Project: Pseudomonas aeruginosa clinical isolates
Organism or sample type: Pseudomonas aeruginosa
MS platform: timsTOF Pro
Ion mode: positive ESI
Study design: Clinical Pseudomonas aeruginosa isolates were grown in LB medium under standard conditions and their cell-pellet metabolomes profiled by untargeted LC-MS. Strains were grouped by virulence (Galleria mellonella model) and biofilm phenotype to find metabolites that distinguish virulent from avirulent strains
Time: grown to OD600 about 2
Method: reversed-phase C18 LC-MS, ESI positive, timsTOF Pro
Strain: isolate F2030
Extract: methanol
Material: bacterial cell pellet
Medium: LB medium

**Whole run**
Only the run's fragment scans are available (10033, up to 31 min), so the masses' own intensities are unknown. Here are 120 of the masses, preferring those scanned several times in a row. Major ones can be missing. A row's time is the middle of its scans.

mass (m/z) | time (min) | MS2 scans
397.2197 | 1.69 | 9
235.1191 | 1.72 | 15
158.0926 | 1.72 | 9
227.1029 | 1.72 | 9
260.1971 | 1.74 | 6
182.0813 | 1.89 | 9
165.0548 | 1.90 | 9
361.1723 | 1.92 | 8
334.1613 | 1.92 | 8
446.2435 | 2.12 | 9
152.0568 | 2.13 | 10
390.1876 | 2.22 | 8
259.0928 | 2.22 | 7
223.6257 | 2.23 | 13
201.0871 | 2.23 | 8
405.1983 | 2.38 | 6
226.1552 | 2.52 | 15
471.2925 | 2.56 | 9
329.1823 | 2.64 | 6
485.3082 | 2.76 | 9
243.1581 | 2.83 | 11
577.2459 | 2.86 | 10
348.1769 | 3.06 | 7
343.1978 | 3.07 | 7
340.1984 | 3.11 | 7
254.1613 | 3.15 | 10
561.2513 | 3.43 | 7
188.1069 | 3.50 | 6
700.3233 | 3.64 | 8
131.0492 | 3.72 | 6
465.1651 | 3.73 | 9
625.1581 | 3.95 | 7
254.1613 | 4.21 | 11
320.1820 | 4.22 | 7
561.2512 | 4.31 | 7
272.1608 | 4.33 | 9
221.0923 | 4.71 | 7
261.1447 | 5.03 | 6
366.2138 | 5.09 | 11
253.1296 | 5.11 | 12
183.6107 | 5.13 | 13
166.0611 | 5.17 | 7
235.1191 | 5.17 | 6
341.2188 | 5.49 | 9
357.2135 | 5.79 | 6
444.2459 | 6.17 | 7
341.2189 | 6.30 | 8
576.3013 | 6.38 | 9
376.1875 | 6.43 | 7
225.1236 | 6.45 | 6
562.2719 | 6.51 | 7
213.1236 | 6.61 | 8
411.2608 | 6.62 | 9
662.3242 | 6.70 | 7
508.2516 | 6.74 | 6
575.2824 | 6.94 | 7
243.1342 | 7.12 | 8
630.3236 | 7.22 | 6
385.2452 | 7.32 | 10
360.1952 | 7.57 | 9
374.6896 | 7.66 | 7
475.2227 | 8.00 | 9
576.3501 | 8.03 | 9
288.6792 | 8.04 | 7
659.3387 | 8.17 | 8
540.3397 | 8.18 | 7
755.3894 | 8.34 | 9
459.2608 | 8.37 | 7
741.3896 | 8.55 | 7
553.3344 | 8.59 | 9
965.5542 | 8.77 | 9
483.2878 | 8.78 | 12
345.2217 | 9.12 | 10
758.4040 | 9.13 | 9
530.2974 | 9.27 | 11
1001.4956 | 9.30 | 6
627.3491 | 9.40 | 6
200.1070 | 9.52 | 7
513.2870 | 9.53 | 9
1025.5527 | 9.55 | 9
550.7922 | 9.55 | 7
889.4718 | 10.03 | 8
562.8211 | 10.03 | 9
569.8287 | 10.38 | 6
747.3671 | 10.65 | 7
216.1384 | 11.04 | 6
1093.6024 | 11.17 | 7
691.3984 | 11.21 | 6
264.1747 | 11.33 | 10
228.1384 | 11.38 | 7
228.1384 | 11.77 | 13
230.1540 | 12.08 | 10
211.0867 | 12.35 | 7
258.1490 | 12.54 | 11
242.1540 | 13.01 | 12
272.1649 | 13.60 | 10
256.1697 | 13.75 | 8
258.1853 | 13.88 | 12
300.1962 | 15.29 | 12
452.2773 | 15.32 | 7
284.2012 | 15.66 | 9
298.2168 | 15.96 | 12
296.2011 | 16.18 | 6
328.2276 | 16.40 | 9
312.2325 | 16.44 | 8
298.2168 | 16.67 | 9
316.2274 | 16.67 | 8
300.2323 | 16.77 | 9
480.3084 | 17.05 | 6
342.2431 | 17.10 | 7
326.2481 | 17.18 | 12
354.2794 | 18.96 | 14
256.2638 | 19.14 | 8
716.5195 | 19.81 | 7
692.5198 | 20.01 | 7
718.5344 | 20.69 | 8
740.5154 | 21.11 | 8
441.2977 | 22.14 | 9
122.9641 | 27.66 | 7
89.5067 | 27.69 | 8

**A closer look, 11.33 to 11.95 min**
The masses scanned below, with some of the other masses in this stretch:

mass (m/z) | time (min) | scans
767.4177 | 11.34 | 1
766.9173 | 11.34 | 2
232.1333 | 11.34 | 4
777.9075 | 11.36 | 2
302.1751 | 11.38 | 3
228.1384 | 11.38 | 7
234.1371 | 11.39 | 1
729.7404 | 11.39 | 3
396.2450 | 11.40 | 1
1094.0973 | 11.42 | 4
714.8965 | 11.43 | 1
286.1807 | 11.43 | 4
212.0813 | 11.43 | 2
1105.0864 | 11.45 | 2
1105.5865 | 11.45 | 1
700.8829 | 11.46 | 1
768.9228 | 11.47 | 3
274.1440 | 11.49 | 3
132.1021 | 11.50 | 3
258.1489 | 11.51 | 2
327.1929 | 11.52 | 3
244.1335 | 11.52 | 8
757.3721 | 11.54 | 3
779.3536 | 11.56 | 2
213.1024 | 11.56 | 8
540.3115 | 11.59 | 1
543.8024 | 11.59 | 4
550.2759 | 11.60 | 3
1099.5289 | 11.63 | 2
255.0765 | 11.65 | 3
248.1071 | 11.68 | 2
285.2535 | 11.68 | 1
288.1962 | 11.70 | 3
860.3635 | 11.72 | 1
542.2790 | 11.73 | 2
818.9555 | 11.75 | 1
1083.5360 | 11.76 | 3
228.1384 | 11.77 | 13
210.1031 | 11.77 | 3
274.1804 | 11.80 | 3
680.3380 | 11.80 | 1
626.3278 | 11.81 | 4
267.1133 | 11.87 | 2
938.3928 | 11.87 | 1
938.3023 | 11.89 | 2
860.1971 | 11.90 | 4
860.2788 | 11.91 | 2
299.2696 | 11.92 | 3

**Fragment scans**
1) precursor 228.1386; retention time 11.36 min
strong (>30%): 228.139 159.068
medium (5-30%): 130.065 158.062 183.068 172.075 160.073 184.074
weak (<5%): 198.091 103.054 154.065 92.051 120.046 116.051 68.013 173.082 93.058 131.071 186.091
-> Likely formula C15H17NO ([M+H]+, ion C15H18NO+). Likely class: Quinolines and derivatives.
Ranked candidates for C15H17NO [M+H]+:
- 2-[(E)-3-methylpent-2-enyl]-1H-quinolin-4-one, CCC(C)=CCc1cc(=O)c2ccccc2[nH]1 0.18
- CCCC=CCc1cc(=O)c2ccccc2[nH]1 (in silico) 0.07
- something else 0.75
Peaks:
- 68.013: C3H2NO+
- 103.054: C8H7+
- 130.065: C9H8N+
- 154.065: C11H8N+
- 159.068: C10H9NO+•
- 172.075: C11H10NO+
- 186.091: C12H12NO+
- 198.091: C13H12NO+
- 228.139: C15H18NO+ precursor

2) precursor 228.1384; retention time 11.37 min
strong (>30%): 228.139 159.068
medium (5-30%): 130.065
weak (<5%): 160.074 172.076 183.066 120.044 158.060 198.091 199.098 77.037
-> Likely formula C15H17NO ([M+H]+, ion C15H18NO+). Likely class: Quinolines and derivatives.
Ranked candidates for C15H17NO [M+H]+:
- 2-[(E)-3-methylpent-2-enyl]-1H-quinolin-4-one, CCC(C)=CCc1cc(=O)c2ccccc2[nH]1 0.18
- CCCC=CCc1cc(=O)c2ccccc2[nH]1 (in silico) 0.07
- something else 0.75
Peaks:
- 120.044: C7H6NO+
- 130.065: C9H8N+
- 158.060: C10H8NO+
- 159.068: C10H9NO+•
- 172.076: C11H10NO+
- 198.091: C13H12NO+
- 228.139: C15H18NO+ precursor

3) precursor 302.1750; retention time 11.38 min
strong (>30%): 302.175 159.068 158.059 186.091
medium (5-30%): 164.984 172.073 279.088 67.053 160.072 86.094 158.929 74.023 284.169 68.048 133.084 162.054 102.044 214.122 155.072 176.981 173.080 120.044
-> Likely formula C18H23NO3 ([M+H]+, ion C18H24NO3+).

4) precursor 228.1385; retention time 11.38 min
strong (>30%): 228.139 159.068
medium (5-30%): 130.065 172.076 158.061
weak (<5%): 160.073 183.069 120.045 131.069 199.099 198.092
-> Likely formula C15H17NO ([M+H]+, ion C15H18NO+). Likely class: Quinolines and derivatives.
Ranked candidates for C15H17NO [M+H]+:
- 2-[(E)-3-methylpent-2-enyl]-1H-quinolin-4-one, CCC(C)=CCc1cc(=O)c2ccccc2[nH]1 0.18
- CCCC=CCc1cc(=O)c2ccccc2[nH]1 (in silico) 0.07
- something else 0.75
Peaks:
- 120.045: C7H6NO+
- 130.065: C9H8N+
- 158.061: C10H8NO+
- 159.068: C10H9NO+•
- 172.076: C11H10NO+
- 198.092: C13H12NO+
- 228.139: C15H18NO+ precursor

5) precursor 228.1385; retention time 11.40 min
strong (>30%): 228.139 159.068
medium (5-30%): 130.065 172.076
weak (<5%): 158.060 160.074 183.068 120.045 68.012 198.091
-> Composition C15H18NO+; not identified further. Likely class: Quinolines and derivatives.
Peaks:
- 68.012: C3H2NO+
- 120.045: C7H6NO+
- 130.065: C9H8N+
- 158.060: C10H8NO+
- 159.068: C10H9NO+•
- 172.076: C11H10NO+
- 198.091: C13H12NO+
- 228.139: C15H18NO+ precursor

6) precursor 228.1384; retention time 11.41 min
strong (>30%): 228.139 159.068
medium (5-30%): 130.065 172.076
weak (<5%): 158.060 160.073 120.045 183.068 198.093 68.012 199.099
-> Composition C15H18NO+; not identified further. Likely class: Quinolines and derivatives.
Peaks:
- 68.012: C3H2NO+
- 120.045: C7H6NO+
- 130.065: C9H8N+
- 158.060: C10H8NO+
- 159.068: C10H9NO+•
- 172.076: C11H10NO+
- 228.139: C15H18NO+ precursor

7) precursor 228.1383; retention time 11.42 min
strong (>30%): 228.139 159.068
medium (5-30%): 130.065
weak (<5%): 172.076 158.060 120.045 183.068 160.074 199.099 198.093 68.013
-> Composition C15H18NO+; not identified further. Likely class: Quinolines and derivatives.
Peaks:
- 68.013: C3H2NO+
- 120.045: C7H6NO+
- 130.065: C9H8N+
- 158.060: C10H8NO+
- 159.068: C10H9NO+•
- 172.076: C11H10NO+
- 228.139: C15H18NO+ precursor

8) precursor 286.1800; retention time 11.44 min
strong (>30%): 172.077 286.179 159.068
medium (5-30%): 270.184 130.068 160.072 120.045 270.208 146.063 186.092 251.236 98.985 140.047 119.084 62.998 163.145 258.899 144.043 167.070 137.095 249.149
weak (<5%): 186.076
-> Likely formula C18H23NO2 ([M+H]+, ion C18H24NO2+). Likely class: Quinolines and derivatives.
Ranked candidates for C18H23NO2 [M+H]+:
- CC(=O)CCCCCCCc1cc(=O)c2ccccc2[nH]1 0.20
- something else 0.80
Peaks:
- 120.045: C7H6NO+
- 159.068: C10H9NO+•
- 172.077: C11H10NO+
- 186.092: C12H12NO+
- 286.179: C18H24NO2+ precursor

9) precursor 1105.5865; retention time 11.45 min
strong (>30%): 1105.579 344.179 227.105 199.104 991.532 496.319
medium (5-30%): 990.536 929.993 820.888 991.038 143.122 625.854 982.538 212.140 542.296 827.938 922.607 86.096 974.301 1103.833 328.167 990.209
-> By mass alone: 86.096 C5H12N+.

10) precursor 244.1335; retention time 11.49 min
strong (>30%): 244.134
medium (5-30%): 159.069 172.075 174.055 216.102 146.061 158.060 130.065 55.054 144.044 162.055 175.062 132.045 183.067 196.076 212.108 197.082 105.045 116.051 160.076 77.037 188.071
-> Composition C15H18NO2+; not identified further.
Peaks:
- 55.054: C4H7+
- 116.051: C8H6N+
- 130.065: C9H8N+
- 132.045: C8H6NO+
- 144.044: C9H6NO+
- 146.061: C9H8NO+
- 158.060: C10H8NO+
- 159.069: C10H9NO+•
- 160.076: C10H10NO+
- 162.055: C9H8NO2+
- 172.075: C11H10NO+
- 174.055: C10H8NO2+
- 175.062: C10H9NO2+•
- 183.067: C12H9NO+•
- 188.071: C11H10NO2+
- 196.076: C13H10NO+
- 216.102: C13H14NO2+
- 244.134: C15H18NO2+ precursor

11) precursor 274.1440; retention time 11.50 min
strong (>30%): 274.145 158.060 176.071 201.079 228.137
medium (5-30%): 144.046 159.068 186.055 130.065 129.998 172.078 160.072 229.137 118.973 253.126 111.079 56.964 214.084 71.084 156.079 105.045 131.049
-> Composition C16H20NO3+; not identified further.
Peaks:
- 130.065: C9H8N+
- 131.049: C9H7O+
- 158.060: C10H8NO+
- 159.068: C10H9NO+•
- 176.071: C10H10NO2+
- 186.055: C11H8NO2+
- 201.079: C12H11NO2+•
- 274.145: C16H20NO3+ precursor

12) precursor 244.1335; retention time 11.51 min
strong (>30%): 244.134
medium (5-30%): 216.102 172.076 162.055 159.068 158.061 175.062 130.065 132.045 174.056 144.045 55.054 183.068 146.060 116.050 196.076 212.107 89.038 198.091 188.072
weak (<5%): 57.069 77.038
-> Composition C15H18NO2+; not identified further.
Peaks:
- 55.054: C4H7+
- 57.069: C4H9+
- 77.038: C6H5+
- 89.038: C7H5+
- 116.050: C8H6N+
- 130.065: C9H8N+
- 132.045: C8H6NO+
- 144.045: C9H6NO+
- 146.060: C9H8NO+
- 158.061: C10H8NO+
- 159.068: C10H9NO+•
- 162.055: C9H8NO2+
- 172.076: C11H10NO+
- 174.056: C10H8NO2+
- 175.062: C10H9NO2+•
- 183.068: C12H9NO+•
- 196.076: C13H10NO+
- 198.091: C13H12NO+
- 212.107: C14H14NO+
- 216.102: C13H14NO2+
- 244.134: C15H18NO2+ precursor

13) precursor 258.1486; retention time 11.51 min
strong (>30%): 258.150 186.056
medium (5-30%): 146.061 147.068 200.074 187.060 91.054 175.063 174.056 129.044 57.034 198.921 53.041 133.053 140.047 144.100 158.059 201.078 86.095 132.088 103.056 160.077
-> Likely formula C16H19NO2 ([M+H]+, ion C16H20NO2+).

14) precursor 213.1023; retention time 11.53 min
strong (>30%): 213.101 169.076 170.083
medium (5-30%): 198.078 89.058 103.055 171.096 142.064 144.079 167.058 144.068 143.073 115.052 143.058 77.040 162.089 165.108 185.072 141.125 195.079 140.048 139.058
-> Likely formula C13H12N2O ([M+H]+, ion C13H13N2O+).
Ranked candidates for C13H12N2O [M+H]+:
- Harmine, COc1ccc2c(c1)[nH]c1c(C)nccc12 0.43
- 6-Methoxyharman, COc1ccc2[nH]c3c(C)nccc3c2c1 0.11
- 7-methoxy-1-methyl-2H-pyrido[3,4-b]indole, COc1ccc2c3cc[nH]c(C)c-3nc2c1 0.08
- something else 0.38
Peaks:
- 103.055: C8H7+
- 142.064: C10H8N+
- 143.073: C10H9N+•
- 144.068: C9H8N2+•
- 169.076: C11H9N2+
- 170.083: C11H10N2+•
- 198.078: C12H10N2O+•
- 213.101: C13H13N2O+ precursor

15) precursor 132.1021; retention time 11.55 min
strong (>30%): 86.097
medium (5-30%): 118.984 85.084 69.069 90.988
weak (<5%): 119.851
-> Likely formula C6H13NO2 ([M+H]+, ion C6H14NO2+). Likely class: Carboxylic acids and derivatives.
Ranked candidates for C6H13NO2 [M+H]+:
- Leucine, CC(C)CC(N)C(=O)O 0.31
- Isoleucine, CCC(C)C(N)C(=O)O 0.04
- something else 0.65
Peaks:
- 69.069: C5H9+
- 86.097: C5H12N+

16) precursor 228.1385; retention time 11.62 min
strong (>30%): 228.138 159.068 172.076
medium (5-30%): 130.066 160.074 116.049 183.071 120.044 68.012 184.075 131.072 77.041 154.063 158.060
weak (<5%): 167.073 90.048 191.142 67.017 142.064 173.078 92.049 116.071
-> Likely formula C15H17NO ([M+H]+, ion C15H18NO+). Likely class: Quinolines and derivatives.
Ranked candidates for C15H17NO [M+H]+:
- 2-[(E)-3-methylpent-2-enyl]-1H-quinolin-4-one, CCC(C)=CCc1cc(=O)c2ccccc2[nH]1 0.18
- CCCC=CCc1cc(=O)c2ccccc2[nH]1 (in silico) 0.07
- something else 0.75
Peaks:
- 67.017: C4H3O+
- 92.049: C6H6N+
- 116.049: C8H6N+
- 120.044: C7H6NO+
- 130.066: C9H8N+
- 158.060: C10H8NO+
- 159.068: C10H9NO+•
- 167.073: C12H9N+•
- 172.076: C11H10NO+
- 184.075: C12H10NO+
- 228.138: C15H18NO+ precursor

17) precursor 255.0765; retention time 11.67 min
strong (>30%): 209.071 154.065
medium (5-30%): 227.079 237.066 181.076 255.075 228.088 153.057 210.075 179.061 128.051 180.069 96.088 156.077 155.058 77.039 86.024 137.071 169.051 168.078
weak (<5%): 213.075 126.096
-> Likely formula C14H10N2O3 ([M+H]+, ion C14H11N2O3+).
Peaks:
- 77.039: C6H5+
- 86.024: C3H4NO2+
- 153.057: C11H7N+•
- 154.065: C11H8N+
- 179.061: C12H7N2+
- 181.076: C12H9N2+
- 209.071: C13H9N2O+
- 237.066: C14H9N2O2+
- 255.075: C14H11N2O3+ precursor

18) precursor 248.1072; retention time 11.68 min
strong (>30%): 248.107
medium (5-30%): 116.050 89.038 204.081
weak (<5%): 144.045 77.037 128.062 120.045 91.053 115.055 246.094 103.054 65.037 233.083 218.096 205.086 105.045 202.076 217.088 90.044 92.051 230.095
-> Likely formula C17H13NO ([M+H]+, ion C17H14NO+).
Peaks:
- 89.038: C7H5+
- 103.054: C8H7+
- 115.055: C9H7+
- 116.050: C8H6N+
- 120.045: C7H6NO+
- 128.062: C10H8+•
- 144.045: C9H6NO+
- 204.081: C15H10N+
- 218.096: C16H12N+
- 233.083: C16H11NO+•
- 248.107: C17H14NO+ precursor

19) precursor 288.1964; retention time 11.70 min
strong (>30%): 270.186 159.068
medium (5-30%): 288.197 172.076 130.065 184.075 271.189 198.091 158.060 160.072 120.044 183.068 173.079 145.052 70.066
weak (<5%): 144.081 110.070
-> Composition C18H26NO2+; not identified further. Likely class: Quinolines and derivatives.
Peaks:
- 120.044: C7H6NO+
- 130.065: C9H8N+
- 144.081: C10H10N+
- 158.060: C10H8NO+
- 159.068: C10H9NO+•
- 172.076: C11H10NO+
- 270.186: C18H24NO+
- 288.197: C18H26NO2+ precursor

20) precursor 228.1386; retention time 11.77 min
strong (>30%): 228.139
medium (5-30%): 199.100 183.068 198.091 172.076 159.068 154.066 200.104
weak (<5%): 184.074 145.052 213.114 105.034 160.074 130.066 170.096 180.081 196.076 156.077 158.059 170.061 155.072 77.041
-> Likely formula C15H17NO ([M+H]+, ion C15H18NO+). Likely class: Quinolines and derivatives.
Ranked candidates for C15H17NO [M+H]+:
- CCC(C)C=Cc1cc(=O)c2ccccc2[nH]1 (in silico) 0.10
- something else 0.90
Peaks:
- 105.034: C7H5O+
- 130.066: C9H8N+
- 145.052: C9H7NO+•
- 154.066: C11H8N+
- 158.059: C10H8NO+
- 159.068: C10H9NO+•
- 170.061: C11H8NO+
- 170.096: C12H12N+
- 172.076: C11H10NO+
- 180.081: C13H10N+
- 198.091: C13H12NO+
- 199.100: C13H13NO+•
- 213.114: C14H15NO+•
- 228.139: C15H18NO+ precursor

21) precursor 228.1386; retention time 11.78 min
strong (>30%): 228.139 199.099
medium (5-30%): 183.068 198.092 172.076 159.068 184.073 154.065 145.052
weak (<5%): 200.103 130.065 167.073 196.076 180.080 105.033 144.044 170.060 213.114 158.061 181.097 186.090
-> Composition C15H18NO+; not identified further. Likely class: Quinolines and derivatives.
Peaks:
- 105.033: C7H5O+
- 130.065: C9H8N+
- 144.044: C9H6NO+
- 145.052: C9H7NO+•
- 154.065: C11H8N+
- 158.061: C10H8NO+
- 159.068: C10H9NO+•
- 167.073: C12H9N+•
- 170.060: C11H8NO+
- 172.076: C11H10NO+
- 180.080: C13H10N+
- 198.092: C13H12NO+
- 199.099: C13H13NO+•
- 228.139: C15H18NO+ precursor

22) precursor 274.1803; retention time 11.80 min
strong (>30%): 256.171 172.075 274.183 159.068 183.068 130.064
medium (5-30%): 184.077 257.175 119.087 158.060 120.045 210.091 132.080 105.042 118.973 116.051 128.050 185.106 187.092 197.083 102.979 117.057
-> Likely formula C17H23NO2 ([M+H]+, ion C17H24NO2+).
Ranked candidates for C17H23NO2 [M+H]+:
- CC1CCC2C(C1)Nc1c(C(=O)O)cccc1C2(C)C 0.20
- 2-(8-hydroxyoctyl)-1H-quinolin-4-one, O=c1cc(CCCCCCCCO)[nH]c2ccccc12 0.05
- something else 0.75
Peaks:
- 120.045: C7H6NO+
- 128.050: C9H6N+
- 158.060: C10H8NO+
- 159.068: C10H9NO+•
- 172.075: C11H10NO+
- 256.171: C17H22NO+
- 274.183: C17H24NO2+ precursor

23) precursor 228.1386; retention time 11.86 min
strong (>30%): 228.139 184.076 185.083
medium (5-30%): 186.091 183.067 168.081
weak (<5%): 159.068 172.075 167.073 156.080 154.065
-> Level 4: C15H18NO+.
Peaks:
- 154.065: C11H8N+
- 156.080: C11H10N+
- 159.068: C10H9NO+•
- 168.081: C12H10N+
- 172.075: C11H10NO+
- 184.076: C12H10NO+
- 185.083: C12H11NO+•
- 186.091: C12H12NO+
- 228.139: C15H18NO+ precursor

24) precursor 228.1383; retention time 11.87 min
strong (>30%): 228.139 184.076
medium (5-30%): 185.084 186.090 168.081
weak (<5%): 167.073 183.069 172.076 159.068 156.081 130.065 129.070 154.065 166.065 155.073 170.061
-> Formula only (level 4): ion C15H18NO+; adduct uncertain.
Peaks:
- 129.070: C10H9+
- 130.065: C9H8N+
- 154.065: C11H8N+
- 156.081: C11H10N+
- 159.068: C10H9NO+•
- 166.065: C12H8N+
- 167.073: C12H9N+•
- 168.081: C12H10N+
- 170.061: C11H8NO+
- 172.076: C11H10NO+
- 184.076: C12H10NO+
- 185.084: C12H11NO+•
- 228.139: C15H18NO+ precursor

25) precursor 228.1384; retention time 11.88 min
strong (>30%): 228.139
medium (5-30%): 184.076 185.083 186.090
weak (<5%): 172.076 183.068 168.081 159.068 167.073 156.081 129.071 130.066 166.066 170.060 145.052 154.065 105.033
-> Formula only (level 4): ion C15H18NO+; adduct uncertain.
Peaks:
- 105.033: C7H5O+
- 129.071: C10H9+
- 130.066: C9H8N+
- 154.065: C11H8N+
- 156.081: C11H10N+
- 159.068: C10H9NO+•
- 166.066: C12H8N+
- 167.073: C12H9N+•
- 168.081: C12H10N+
- 170.060: C11H8NO+
- 172.076: C11H10NO+
- 184.076: C12H10NO+
- 185.083: C12H11NO+•
- 186.090: C12H12NO+
- 228.139: C15H18NO+ precursor

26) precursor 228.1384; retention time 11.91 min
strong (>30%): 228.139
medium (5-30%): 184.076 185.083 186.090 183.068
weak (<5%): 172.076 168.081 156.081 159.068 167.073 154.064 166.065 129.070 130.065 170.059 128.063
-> Precursor ion composition C15H18NO+; no structure assigned.
Peaks:
- 129.070: C10H9+
- 130.065: C9H8N+
- 156.081: C11H10N+
- 159.068: C10H9NO+•
- 166.065: C12H8N+
- 167.073: C12H9N+•
- 168.081: C12H10N+
- 172.076: C11H10NO+
- 184.076: C12H10NO+
- 185.083: C12H11NO+•
- 228.139: C15H18NO+ precursor

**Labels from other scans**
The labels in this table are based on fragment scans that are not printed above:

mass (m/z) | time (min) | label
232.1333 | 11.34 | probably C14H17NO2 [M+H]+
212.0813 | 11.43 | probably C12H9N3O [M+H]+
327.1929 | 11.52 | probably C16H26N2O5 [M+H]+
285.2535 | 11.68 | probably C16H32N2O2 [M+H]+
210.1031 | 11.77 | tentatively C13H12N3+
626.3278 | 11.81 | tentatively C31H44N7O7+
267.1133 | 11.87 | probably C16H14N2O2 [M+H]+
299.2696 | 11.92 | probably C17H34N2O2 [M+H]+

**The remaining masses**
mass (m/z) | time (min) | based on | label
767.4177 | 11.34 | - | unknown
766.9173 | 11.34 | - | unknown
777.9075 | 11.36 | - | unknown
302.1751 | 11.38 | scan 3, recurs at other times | probably C18H23NO3 [M+H]+ (perhaps background, or a peak's tail)
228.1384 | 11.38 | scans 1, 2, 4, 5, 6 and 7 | probably C15H17NO [M+H]+
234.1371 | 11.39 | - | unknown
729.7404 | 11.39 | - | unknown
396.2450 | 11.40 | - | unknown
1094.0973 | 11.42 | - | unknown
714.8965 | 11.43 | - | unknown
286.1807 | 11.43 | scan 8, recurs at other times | probably C18H23NO2 [M+H]+ (perhaps background, or a peak's tail)
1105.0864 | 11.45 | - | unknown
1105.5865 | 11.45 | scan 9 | unknown
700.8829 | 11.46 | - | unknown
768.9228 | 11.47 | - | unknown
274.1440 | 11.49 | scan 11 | C16H20NO3+
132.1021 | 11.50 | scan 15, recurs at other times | probably C6H13NO2 [M+H]+ (perhaps background, or a peak's tail)
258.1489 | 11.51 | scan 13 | probably C16H19NO2 [M+H]+
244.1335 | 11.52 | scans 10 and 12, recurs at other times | C15H18NO2+ (perhaps background, or a peak's tail)
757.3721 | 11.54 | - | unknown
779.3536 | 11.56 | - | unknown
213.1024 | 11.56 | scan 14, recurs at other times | probably C13H12N2O [M+H]+ (perhaps background, or a peak's tail)
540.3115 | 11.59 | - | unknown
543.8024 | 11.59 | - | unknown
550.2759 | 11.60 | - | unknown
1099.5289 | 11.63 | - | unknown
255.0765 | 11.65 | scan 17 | probably C14H10N2O3 [M+H]+
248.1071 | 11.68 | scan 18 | probably C17H13NO [M+H]+
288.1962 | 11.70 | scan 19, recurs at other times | C18H26NO2+ (perhaps background, or a peak's tail)
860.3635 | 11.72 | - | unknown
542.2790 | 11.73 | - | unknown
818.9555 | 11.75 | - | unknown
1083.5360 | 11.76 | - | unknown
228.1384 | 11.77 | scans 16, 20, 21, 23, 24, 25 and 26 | probably C15H17NO [M+H]+
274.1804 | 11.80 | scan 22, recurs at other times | probably C17H23NO2 [M+H]+ (perhaps background, or a peak's tail)
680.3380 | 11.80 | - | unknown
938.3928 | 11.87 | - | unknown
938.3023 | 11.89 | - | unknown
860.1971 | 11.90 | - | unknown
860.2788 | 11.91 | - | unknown